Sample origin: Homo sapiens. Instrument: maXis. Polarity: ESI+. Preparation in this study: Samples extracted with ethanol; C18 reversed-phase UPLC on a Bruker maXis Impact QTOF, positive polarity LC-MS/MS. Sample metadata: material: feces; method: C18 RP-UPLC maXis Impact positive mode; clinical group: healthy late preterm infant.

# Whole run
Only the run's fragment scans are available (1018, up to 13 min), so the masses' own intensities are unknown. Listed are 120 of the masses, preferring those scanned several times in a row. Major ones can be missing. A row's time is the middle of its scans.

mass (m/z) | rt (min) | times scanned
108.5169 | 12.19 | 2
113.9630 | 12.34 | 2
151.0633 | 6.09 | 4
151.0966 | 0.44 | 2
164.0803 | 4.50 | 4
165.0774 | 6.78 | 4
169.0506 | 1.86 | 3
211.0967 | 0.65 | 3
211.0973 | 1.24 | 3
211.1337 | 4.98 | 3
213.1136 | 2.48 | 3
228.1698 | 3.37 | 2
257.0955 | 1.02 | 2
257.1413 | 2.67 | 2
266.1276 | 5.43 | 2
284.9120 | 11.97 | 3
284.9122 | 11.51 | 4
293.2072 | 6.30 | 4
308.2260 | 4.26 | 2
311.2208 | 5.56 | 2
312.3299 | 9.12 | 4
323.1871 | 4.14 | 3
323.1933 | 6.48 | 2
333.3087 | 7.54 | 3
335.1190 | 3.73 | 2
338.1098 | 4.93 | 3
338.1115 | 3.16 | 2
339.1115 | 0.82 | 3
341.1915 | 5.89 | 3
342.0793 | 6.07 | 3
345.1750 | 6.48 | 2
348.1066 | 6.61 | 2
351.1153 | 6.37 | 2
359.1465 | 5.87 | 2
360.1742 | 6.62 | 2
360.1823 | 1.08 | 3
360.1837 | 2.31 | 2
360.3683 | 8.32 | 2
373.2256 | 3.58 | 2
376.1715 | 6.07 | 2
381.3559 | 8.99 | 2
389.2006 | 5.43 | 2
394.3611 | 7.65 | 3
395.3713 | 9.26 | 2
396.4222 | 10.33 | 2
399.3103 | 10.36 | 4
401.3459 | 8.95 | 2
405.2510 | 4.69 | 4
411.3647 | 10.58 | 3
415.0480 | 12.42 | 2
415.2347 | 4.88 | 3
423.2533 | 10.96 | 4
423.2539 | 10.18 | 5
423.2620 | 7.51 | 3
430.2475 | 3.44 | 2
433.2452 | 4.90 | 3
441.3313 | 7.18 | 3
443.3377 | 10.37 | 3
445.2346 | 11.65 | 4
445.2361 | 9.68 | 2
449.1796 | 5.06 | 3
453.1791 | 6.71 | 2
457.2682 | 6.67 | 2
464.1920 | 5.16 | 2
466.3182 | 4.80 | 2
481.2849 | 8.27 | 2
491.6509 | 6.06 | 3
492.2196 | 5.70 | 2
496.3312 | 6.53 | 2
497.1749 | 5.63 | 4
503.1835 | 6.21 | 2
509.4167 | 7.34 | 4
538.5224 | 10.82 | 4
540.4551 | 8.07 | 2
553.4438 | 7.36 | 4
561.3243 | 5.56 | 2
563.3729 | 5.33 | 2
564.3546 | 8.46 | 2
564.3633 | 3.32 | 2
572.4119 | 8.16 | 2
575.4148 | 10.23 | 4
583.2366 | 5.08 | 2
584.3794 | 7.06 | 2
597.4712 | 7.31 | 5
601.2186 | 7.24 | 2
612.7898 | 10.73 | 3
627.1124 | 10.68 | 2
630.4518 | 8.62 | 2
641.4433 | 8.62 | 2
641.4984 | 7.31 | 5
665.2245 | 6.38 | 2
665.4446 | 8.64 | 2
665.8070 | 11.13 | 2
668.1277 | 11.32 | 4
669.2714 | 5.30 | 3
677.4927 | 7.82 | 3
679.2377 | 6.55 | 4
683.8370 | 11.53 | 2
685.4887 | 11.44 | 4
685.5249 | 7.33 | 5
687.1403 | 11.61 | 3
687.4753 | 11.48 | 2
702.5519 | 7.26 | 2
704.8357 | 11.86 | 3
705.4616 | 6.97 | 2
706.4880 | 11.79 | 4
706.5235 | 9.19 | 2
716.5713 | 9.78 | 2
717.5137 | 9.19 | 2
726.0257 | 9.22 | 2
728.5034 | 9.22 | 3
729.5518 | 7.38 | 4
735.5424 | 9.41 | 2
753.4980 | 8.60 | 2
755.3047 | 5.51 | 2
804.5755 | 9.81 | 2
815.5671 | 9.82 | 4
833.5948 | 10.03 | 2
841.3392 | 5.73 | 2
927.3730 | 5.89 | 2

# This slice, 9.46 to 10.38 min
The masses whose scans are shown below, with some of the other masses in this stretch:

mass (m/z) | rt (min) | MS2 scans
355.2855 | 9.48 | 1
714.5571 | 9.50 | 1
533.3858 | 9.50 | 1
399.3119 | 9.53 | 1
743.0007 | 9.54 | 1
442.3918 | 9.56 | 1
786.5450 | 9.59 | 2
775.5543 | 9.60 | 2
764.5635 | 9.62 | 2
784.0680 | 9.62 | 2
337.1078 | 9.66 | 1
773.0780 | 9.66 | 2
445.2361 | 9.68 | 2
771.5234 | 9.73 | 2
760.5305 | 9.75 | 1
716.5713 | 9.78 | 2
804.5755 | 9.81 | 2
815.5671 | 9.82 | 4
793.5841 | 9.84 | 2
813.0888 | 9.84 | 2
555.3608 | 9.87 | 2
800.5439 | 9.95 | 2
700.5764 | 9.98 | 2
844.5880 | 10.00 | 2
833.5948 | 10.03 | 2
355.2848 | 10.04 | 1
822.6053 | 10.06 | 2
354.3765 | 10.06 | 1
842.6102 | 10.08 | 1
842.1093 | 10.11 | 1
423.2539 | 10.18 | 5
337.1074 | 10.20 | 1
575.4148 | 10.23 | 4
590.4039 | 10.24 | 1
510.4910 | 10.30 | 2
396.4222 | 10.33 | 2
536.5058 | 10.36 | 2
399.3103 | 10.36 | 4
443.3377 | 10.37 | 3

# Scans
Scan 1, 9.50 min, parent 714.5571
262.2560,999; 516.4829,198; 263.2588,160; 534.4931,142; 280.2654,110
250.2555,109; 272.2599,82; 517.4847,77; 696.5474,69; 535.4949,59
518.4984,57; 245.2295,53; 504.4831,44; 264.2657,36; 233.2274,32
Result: Tentatively the lipid HexCer 34:2;O3 (C40H75NO9, [M+H]+). Confidence 0.53.
Assigned peaks: 250.2555 = C17H32N+ | 262.2560 = C18H32N+ | 272.2599 = C16H34NO2+ | 280.2654 = C18H34NO+ | 504.4831 = C33H62NO2+ | 516.4829 = C34H62NO2+ | 518.4984 = C34H64NO2+ | 534.4931 = C34H64NO3+ | 696.5474 = C40H74NO8+ (H2O lost)

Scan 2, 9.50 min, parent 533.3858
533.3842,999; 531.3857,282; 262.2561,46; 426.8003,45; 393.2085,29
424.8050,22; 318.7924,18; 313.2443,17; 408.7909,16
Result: Best ion formula, uncertain: C30H54NaO6+. This ion alone may not settle the call.

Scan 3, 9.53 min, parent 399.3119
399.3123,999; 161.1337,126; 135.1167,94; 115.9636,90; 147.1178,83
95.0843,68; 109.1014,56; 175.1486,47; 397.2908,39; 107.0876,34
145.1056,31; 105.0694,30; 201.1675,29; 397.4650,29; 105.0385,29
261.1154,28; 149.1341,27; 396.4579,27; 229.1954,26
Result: Small ions: 161.1337 C12H17+, 149.1341 C11H17+, 147.1178 C11H15+, 109.1014 C8H13+.

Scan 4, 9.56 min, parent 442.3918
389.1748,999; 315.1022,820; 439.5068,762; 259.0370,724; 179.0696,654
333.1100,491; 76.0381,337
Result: Best ion formula, uncertain: C26H52NO4+. This scan alone may not settle the call. Some main peaks are unassigned, so the spectrum may be mixed.

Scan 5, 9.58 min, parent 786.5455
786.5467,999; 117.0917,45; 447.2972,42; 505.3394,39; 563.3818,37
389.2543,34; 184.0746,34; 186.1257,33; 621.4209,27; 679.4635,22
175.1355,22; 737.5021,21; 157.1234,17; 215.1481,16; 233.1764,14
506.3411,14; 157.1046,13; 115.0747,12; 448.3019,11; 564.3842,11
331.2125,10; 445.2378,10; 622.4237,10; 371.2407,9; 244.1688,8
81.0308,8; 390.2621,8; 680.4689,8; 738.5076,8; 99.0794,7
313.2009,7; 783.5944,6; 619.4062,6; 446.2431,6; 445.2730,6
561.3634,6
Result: Probably PC O-36:6, C44H78NO7P, as [M+Na]+. This ion alone may not settle the call. Confidence 0.72.
Assigned peaks: 81.0308 = C3H6NaO+ | 117.0917 = C6H13O2+ | 157.1234 = C9H17O2+ | 175.1355 = C12H17N+• | 186.1257 = C11H17NNa+ | 233.1764 = C12H25O4+ | 244.1688 = C14H23NNaO+ | 390.2621 = C21H37NNaO4+ | 619.4062 = C35H58NO6P+• | 621.4209 = C35H60NO6P+• | 679.4635 = C38H66NO7P+• | 786.5467 = C44H78NNaO7P+ (precursor)

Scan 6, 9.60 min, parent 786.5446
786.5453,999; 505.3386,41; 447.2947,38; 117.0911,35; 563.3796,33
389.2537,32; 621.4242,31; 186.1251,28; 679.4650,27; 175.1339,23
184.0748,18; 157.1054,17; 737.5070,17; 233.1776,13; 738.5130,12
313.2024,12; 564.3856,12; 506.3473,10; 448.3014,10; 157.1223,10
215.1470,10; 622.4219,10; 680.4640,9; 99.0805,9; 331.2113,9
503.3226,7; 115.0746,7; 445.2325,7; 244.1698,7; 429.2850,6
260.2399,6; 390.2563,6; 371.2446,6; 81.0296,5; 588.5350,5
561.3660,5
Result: Best ion formula, uncertain: C44H78NNaO7P+. This ion alone may not settle the call. Confidence 0.76.
Assigned peaks: 99.0805 = C6H11O+ | 117.0911 = C6H13O2+ | 157.1223 = C9H17O2+ | 175.1339 = C9H19O3+ | 186.1251 = C11H17NNa+ | 233.1776 = C12H25O4+ | 260.2399 = C18H30N+ | 445.2325 = C20H39NaO7P+ | 448.3014 = C26H43NO3P+ | 621.4242 = C34H63NaO6P+ | 679.4650 = C38H66NO7P+• | 786.5453 = C44H78NNaO7P+ (precursor)

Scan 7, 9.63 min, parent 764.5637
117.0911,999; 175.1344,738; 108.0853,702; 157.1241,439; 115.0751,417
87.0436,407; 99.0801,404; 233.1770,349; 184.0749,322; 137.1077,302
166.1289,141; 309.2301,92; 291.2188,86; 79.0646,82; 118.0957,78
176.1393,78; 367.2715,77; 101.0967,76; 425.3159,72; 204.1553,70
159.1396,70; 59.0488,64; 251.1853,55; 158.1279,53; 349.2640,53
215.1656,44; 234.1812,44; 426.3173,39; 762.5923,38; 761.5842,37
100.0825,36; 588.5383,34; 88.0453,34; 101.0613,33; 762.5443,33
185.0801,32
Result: Elutes with scan 5, and together they fit one molecule, C44H78NO7P, as [M+Na]+ there and [M+H]+ here. Probably PC O-36:6, C44H78NO7P, as [M+H]+. This scan alone may not settle the call. Confidence 0.71.
Assigned peaks: 59.0488 = C3H7O+ | 87.0436 = C4H7O2+ | 99.0801 = C6H11O+ | 101.0967 = C6H13O+ | 115.0751 = C6H11O2+ | 117.0911 = C6H13O2+ | 157.1241 = C9H17O2+ | 159.1396 = C9H19O2+ | 175.1344 = C9H19O3+ | 184.0749 = C5H15NO4P+ | 215.1656 = C12H23O3+ | 233.1770 = C12H25O4+

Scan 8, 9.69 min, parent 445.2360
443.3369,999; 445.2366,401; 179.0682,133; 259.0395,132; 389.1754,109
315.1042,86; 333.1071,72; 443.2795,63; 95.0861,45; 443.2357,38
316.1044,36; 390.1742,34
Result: Best ion formula, uncertain: C20H39NaO7P+. This ion alone may not settle the call. Some main peaks are unassigned, so the spectrum may be mixed.

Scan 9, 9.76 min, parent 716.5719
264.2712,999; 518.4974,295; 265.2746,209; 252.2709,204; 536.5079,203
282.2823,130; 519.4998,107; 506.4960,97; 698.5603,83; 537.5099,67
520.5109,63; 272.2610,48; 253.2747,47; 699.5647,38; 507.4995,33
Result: Probably HexCer 34:1;O3, C40H77NO9, as [M+H]+. Confidence 0.71.
Assigned peaks: 252.2709 = C17H34N+ | 264.2712 = C18H34N+ | 272.2610 = C16H34NO2+ | 282.2823 = C18H36NO+ | 506.4960 = C33H64NO2+ | 518.4974 = C34H64NO2+ | 520.5109 = C34H66NO2+ | 536.5079 = C34H66NO3+ | 698.5603 = C40H76NO8+ (H2O lost)

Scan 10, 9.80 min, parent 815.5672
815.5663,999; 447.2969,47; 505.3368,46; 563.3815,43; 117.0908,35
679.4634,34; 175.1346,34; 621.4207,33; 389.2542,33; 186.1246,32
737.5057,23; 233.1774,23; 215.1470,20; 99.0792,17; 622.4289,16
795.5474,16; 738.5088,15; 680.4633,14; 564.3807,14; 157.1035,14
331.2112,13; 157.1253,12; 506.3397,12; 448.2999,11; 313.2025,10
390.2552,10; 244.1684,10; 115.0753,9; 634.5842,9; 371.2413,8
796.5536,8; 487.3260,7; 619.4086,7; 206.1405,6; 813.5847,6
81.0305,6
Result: Best ion formula, uncertain: C46H81NaO8P+. This ion alone may not settle the call.

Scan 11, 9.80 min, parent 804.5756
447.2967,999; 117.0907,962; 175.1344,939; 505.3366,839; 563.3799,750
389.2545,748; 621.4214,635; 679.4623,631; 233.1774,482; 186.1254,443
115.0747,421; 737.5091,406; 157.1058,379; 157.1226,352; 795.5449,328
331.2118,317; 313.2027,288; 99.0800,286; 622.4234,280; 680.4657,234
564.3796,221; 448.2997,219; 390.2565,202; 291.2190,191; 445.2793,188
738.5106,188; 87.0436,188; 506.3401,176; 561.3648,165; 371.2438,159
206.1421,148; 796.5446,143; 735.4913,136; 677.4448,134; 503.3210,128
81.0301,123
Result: Small ions: 87.0436 C4H7O2+.

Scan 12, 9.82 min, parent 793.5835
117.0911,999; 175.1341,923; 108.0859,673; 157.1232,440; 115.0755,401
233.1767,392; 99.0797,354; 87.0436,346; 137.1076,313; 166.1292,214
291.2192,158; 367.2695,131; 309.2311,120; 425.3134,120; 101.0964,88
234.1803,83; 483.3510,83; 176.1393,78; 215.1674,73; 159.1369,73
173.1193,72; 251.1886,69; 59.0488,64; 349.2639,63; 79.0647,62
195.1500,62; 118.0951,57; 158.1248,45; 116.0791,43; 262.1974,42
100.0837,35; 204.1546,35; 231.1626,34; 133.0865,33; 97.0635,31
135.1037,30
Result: Small ions: 137.1076 C8H13N2+, 87.0436 C4H7O2+, 59.0488 C3H7O+.

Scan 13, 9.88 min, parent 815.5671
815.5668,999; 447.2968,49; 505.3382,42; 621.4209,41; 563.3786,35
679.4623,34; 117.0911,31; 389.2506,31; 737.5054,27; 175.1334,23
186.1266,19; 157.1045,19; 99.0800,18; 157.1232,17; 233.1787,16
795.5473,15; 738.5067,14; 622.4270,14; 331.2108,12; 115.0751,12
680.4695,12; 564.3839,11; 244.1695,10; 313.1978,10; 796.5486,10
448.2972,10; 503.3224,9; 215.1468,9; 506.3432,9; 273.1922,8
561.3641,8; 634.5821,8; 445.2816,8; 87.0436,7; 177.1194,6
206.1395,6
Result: Best ion formula, uncertain: C46H81NaO8P+. This ion alone may not settle the call.

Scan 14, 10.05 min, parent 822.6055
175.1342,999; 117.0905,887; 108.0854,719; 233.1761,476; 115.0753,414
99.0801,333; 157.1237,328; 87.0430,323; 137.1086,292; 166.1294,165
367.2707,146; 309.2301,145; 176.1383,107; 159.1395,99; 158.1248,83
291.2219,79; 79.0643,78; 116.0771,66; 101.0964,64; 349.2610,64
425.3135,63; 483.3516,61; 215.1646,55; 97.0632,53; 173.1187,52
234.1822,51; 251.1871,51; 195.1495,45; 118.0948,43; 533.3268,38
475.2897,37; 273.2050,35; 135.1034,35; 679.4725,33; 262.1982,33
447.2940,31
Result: Small ions: 159.1395 C9H19O2+, 157.1237 C9H17O2+, 137.1086 C8H13N2+.

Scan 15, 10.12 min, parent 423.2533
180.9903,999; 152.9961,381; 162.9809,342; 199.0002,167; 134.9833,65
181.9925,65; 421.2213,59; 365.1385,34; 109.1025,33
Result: [M+H]+ of C20H39O7P; best candidate, uncertain: dibutyl 2-dibutoxyphosphorylbutanedioate, CCCCOC(=O)CC(C(=O)OCCCC)P(=O)(OCCCC)OCCCC. Confidence 0.63. Class: Organic phosphonic acids and derivatives.
Assigned peaks: 152.9961 = C3H6O5P+ | 162.9809 = C4H4O5P+ | 180.9903 = C4H6O6P+ | 199.0002 = C4H8O7P+
Possible structures for C20H39O7P [M+H]+ (probability): dibutyl 2-dibutoxyphosphorylbutanedioate, CCCCOC(=O)CC(C(=O)OCCCC)P(=O)(OCCCC)OCCCC, p=0.63 | none of these, p=0.37

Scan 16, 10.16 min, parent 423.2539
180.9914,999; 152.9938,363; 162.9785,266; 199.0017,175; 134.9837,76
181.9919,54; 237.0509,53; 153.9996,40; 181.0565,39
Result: [M+H]+ of C20H39O7P; best candidate, uncertain: dibutyl 2-dibutoxyphosphorylbutanedioate, CCCCOC(=O)CC(C(=O)OCCCC)P(=O)(OCCCC)OCCCC. Confidence 0.64.
Assigned peaks: 134.9837 = C3H4O4P+ | 180.9914 = C4H6O6P+ | 199.0017 = C4H8O7P+
Possible structures for C20H39O7P [M+H]+ (probability): dibutyl 2-dibutoxyphosphorylbutanedioate, CCCCOC(=O)CC(C(=O)OCCCC)P(=O)(OCCCC)OCCCC, p=0.64 | none of these, p=0.36

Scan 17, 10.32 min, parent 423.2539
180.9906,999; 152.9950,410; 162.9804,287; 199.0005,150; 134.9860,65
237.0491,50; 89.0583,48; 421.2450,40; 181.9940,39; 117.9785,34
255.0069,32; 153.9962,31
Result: [M+H]+ of C20H39O7P; best candidate, uncertain: dibutyl 2-dibutoxyphosphorylbutanedioate, CCCCOC(=O)CC(C(=O)OCCCC)P(=O)(OCCCC)OCCCC. Confidence 0.63.
Assigned peaks: 134.9860 = C3H4O4P+ | 152.9950 = C3H6O5P+ | 162.9804 = C4H4O5P+ | 180.9906 = C4H6O6P+ | 199.0005 = C4H8O7P+
Possible structures for C20H39O7P [M+H]+ (probability): dibutyl 2-dibutoxyphosphorylbutanedioate, CCCCOC(=O)CC(C(=O)OCCCC)P(=O)(OCCCC)OCCCC, p=0.63 | none of these, p=0.37

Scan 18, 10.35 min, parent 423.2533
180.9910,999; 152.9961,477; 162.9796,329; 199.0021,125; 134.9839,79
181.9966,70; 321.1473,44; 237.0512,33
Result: [M+H]+ of C20H39O7P; best candidate, uncertain: dibutyl 2-dibutoxyphosphorylbutanedioate, CCCCOC(=O)CC(C(=O)OCCCC)P(=O)(OCCCC)OCCCC. Confidence 0.64.
Assigned peaks: 134.9839 = C3H4O4P+ | 152.9961 = C3H6O5P+ | 162.9796 = C4H4O5P+ | 180.9910 = C4H6O6P+ | 199.0021 = C4H8O7P+ | 321.1473 = C14H26O6P+
Possible structures for C20H39O7P [M+H]+ (probability): dibutyl 2-dibutoxyphosphorylbutanedioate, CCCCOC(=O)CC(C(=O)OCCCC)P(=O)(OCCCC)OCCCC, p=0.64 | none of these, p=0.36

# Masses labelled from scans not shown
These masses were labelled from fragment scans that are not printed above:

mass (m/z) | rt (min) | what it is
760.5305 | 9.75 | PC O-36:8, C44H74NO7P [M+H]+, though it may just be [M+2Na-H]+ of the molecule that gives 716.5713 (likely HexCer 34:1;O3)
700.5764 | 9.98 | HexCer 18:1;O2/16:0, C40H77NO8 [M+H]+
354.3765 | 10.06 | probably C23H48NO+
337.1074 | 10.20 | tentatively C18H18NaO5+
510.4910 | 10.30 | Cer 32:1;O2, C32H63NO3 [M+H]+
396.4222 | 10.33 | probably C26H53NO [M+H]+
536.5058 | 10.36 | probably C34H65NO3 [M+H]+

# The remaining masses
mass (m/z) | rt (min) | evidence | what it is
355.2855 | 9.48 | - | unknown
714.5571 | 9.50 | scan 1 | tentatively HexCer 34:2;O3, C40H75NO9 [M+H]+
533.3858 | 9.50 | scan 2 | tentatively C30H54NaO6+
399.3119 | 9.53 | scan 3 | unknown
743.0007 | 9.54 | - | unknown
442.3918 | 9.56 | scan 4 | tentatively C26H52NO4+ (the spectrum may be mixed)
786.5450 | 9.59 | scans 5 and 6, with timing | probably [M+Na]+ of the molecule that gives 764.5635 (likely PC O-36:6)
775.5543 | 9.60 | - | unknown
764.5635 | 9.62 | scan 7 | likely PC O-36:6, C44H78NO7P [M+H]+
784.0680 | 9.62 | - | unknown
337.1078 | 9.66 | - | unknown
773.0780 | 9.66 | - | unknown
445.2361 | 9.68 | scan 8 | tentatively C20H39NaO7P+ (the spectrum may be mixed)
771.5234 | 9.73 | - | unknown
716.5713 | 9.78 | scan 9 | likely HexCer 34:1;O3, C40H77NO9 [M+H]+
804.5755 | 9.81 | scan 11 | unknown
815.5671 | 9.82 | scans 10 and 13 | tentatively C46H81NaO8P+
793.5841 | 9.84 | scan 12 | unknown
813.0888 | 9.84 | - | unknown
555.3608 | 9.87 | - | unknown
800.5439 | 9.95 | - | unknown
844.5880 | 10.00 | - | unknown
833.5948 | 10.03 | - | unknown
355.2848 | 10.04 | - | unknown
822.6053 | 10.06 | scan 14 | unknown
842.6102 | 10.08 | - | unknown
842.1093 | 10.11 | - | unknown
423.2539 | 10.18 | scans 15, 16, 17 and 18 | tentatively dibutyl 2-dibutoxyphosphorylbutanedioate, C20H39O7P [M+H]+, usually a lab contaminant
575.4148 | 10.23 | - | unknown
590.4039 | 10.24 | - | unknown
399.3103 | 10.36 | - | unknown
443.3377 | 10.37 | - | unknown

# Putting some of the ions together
- At 9.62 min, 2 masses probably come from one molecule, likely PC O-36:6 (C44H78NO7P): 764.5635 [M+H]+ and 786.5450 [M+Na]+.